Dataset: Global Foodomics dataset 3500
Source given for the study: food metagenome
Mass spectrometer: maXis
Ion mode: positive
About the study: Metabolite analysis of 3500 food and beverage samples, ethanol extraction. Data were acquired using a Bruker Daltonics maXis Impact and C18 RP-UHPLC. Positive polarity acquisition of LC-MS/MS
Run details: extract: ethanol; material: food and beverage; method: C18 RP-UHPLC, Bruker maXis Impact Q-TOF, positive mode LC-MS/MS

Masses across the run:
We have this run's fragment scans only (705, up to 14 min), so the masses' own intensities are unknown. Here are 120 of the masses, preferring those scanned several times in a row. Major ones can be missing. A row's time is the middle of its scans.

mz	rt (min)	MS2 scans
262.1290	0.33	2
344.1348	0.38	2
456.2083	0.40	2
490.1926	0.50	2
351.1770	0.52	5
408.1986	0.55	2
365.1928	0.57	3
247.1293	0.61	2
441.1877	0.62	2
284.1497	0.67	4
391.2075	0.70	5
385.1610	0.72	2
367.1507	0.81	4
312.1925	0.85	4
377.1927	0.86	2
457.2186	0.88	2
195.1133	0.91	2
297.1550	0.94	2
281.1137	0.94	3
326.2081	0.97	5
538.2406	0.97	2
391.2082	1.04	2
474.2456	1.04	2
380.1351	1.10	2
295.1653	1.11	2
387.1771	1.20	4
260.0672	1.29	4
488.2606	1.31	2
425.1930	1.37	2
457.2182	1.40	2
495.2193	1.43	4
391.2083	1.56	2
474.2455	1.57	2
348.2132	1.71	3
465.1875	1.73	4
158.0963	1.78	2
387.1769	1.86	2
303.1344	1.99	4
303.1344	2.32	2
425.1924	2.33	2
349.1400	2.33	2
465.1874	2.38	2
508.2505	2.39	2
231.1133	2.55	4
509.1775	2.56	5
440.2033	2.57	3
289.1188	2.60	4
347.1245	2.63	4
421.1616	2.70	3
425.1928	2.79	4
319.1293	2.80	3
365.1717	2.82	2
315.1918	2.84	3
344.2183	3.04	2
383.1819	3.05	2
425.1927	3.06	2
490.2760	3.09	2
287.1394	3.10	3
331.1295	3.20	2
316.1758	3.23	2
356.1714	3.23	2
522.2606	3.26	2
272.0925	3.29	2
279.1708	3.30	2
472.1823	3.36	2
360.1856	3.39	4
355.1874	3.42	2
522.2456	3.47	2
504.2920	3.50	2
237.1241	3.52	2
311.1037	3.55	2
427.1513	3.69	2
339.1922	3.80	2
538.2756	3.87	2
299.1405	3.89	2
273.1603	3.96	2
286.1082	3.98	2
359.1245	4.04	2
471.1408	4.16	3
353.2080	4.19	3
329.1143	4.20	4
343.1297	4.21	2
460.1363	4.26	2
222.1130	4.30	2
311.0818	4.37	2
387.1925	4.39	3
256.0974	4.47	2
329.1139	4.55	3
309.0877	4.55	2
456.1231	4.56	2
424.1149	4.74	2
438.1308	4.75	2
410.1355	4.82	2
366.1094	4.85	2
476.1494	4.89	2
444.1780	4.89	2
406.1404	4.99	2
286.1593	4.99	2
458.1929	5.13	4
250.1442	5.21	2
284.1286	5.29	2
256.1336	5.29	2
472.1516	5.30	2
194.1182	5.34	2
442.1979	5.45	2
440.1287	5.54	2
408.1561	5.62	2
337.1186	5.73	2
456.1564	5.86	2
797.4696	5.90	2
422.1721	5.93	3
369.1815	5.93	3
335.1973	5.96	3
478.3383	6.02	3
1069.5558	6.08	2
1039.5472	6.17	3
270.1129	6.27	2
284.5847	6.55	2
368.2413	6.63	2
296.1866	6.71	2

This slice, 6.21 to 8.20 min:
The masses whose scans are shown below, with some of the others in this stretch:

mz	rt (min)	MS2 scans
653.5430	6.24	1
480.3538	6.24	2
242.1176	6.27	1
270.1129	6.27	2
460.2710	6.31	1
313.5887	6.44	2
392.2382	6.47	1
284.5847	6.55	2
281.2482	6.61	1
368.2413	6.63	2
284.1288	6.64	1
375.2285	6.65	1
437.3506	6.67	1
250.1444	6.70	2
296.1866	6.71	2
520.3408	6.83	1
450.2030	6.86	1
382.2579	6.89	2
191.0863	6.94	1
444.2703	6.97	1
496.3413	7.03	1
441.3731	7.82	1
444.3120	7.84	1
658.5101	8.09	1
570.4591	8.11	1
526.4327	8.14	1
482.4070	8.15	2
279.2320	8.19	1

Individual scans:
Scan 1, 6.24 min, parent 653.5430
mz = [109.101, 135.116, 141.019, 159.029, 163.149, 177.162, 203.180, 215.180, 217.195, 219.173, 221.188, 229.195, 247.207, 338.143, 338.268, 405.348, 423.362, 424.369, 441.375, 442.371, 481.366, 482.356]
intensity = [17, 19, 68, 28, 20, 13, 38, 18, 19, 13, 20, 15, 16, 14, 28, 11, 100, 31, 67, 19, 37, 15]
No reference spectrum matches. No confident formula. Fragments with one fitting formula: 163.149 C12H19+, 159.029 C6H7O5+, 141.019 C6H5O4+.

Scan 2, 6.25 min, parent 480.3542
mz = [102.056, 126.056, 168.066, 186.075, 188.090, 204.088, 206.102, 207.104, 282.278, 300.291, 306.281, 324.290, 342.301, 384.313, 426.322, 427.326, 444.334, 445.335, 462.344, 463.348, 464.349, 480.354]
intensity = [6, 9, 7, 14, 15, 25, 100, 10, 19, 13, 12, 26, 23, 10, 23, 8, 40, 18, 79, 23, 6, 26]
Likely formula C24H49NO8 ([M+H]+, ion C24H50NO8+).
Peak formulas, by exact mass: m/z 102.056 C4H8NO2+ | m/z 126.056 C6H8NO2+ | m/z 168.066 C8H10NO3+ | m/z 204.088 C8H14NO5+ | m/z 206.102 C8H16NO5+ | m/z 300.291 C18H38NO2+ | m/z 342.301 C20H40NO3+ | m/z 426.322 C24H44NO5+ | m/z 444.334 C24H46NO6+ | m/z 462.344 C24H48NO7+ | m/z 480.354 C24H50NO8+ precursor

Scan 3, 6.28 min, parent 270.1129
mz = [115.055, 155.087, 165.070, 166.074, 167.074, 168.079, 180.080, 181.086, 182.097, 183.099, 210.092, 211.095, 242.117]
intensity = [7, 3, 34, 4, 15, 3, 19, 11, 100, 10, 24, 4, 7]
Likely formula C16H15NO3 ([M+H]+, ion C16H16NO3+).
Peak formulas, by exact mass: m/z 115.055 C9H7+ | m/z 165.070 C13H9+ | m/z 167.074 C12H9N+• | m/z 181.086 C10H13O3+ | m/z 182.097 C13H12N+ | m/z 210.092 C14H12NO+

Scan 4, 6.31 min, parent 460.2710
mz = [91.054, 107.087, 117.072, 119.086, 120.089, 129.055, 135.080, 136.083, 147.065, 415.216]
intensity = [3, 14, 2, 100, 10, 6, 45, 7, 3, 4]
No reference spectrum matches. No confident formula. Fragments with one fitting formula: 129.055 C6H9O3+, 119.086 C9H11+.

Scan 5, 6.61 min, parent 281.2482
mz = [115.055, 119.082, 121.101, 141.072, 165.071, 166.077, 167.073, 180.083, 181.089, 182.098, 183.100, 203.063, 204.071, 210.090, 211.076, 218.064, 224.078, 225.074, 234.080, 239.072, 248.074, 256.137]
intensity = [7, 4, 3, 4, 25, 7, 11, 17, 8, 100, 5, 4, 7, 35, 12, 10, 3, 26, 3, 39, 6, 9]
Ion formula C18H33O2+; adduct and structure open. A better scan would help confirm this. Much of the strong signal is not assigned to this ion.

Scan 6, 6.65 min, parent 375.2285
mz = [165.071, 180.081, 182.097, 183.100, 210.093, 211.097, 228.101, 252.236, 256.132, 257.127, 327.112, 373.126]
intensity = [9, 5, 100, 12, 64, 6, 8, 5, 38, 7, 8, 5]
Best ion formula, uncertain: C21H31N2O4+.

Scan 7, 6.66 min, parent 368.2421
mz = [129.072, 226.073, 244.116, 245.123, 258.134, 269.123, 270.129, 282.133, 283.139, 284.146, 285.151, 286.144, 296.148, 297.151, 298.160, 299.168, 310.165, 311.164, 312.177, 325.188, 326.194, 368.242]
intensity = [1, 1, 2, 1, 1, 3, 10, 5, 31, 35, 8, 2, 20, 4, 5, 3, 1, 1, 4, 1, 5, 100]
Best ion formula, uncertain: C24H34NS+.

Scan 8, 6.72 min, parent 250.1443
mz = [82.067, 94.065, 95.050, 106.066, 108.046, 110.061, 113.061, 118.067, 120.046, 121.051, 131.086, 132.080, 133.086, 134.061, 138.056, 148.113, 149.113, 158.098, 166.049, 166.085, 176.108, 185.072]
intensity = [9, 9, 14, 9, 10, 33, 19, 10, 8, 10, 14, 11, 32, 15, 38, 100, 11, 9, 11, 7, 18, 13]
Ion formula C14H20NO3+; adduct and structure open.
Peak formulas, by exact mass: m/z 94.065 C6H8N+ | m/z 95.050 C6H7O+ | m/z 106.066 C7H8N+ | m/z 108.046 C6H6NO+ | m/z 113.061 C6H9O2+ | m/z 120.046 C7H6NO+ | m/z 131.086 C10H11+ | m/z 134.061 C8H8NO+ | m/z 138.056 C7H8NO2+ | m/z 148.113 C10H14N+ | m/z 176.108 C11H14NO+

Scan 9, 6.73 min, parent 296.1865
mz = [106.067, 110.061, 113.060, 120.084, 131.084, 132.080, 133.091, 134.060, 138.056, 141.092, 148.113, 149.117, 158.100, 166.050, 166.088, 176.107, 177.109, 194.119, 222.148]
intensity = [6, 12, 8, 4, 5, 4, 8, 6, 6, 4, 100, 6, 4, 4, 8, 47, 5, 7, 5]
Ion formula C16H26NO4+; adduct and structure open.
Peak formulas, by exact mass: m/z 110.061 C6H8NO+ | m/z 113.060 C6H9O2+ | m/z 134.060 C8H8NO+ | m/z 138.056 C7H8NO2+ | m/z 141.092 C8H13O2+ | m/z 148.113 C10H14N+ | m/z 166.050 C8H8NO3+ | m/z 176.107 C11H14NO+ | m/z 194.119 C11H16NO2+

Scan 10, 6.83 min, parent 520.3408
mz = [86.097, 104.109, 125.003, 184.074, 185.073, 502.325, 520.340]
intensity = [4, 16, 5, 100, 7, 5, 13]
Likely formula C26H50NO7P ([M+H]+, ion C26H51NO7P+).
Peak formulas, by exact mass: m/z 184.074 C5H15NO4P+ | m/z 520.340 C26H51NO7P+ precursor

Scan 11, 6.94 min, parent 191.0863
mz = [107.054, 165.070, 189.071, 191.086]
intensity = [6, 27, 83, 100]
Best ion formula, uncertain: C15H11+.

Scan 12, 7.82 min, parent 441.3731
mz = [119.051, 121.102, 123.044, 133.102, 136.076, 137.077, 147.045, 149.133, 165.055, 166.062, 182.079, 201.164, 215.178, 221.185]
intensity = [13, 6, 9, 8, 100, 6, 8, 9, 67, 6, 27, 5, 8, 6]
Ion formula C30H49O2+; adduct and structure open. A better scan would help confirm this. Much of the strong signal is not assigned to this ion.

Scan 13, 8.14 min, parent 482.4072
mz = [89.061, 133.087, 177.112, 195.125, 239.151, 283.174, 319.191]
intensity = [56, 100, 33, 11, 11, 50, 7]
Likely formula C25H52O7 ([M+NH4]+, ion C25H56NO7+).
Chance of each structure for C25H52O7 [M+NH4]+: CCCCCCCCCCCCCOCCOCCOCCOCCOCCOCCO 0.28 | CCCCCCCCCCCC(C)OCCOCCOCCOCCOCCOCCO (in silico) 0.06 | other 0.66
Peak formulas, by exact mass: m/z 195.125 C11H17NO2+• | m/z 239.151 C10H23O6+

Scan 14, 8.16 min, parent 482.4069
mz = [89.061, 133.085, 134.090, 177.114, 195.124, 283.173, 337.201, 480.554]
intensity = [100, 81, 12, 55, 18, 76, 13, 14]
Ion formula C25H56NO7+; adduct and structure open. A better scan would help confirm this.

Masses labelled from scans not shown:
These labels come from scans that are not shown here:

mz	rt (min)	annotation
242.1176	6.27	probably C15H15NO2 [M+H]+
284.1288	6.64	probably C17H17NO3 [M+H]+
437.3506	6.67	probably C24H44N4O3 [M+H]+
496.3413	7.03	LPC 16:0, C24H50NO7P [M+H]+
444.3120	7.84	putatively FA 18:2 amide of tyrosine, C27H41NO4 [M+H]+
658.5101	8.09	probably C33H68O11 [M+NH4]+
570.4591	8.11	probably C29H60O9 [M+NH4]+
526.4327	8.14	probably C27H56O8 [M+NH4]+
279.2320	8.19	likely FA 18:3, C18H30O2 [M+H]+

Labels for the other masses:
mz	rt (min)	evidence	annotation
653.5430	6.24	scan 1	unassigned
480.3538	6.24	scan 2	probably C24H49NO8 [M+H]+
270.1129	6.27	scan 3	probably C16H15NO3 [M+H]+
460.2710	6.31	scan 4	unassigned
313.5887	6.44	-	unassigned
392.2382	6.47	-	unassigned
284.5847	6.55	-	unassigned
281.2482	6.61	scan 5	probably C18H33O2+ (the spectrum may be mixed)
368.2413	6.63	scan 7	tentatively C24H34NS+
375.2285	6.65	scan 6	tentatively C21H31N2O4+
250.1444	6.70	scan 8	C14H20NO3+
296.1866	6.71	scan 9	C16H26NO4+
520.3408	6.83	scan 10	probably C26H50NO7P [M+H]+
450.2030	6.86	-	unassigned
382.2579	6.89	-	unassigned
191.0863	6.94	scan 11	tentatively C15H11+
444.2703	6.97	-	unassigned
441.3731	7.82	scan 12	probably C30H49O2+ (the spectrum may be mixed)
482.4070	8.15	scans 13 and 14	probably C25H52O7 [M+NH4]+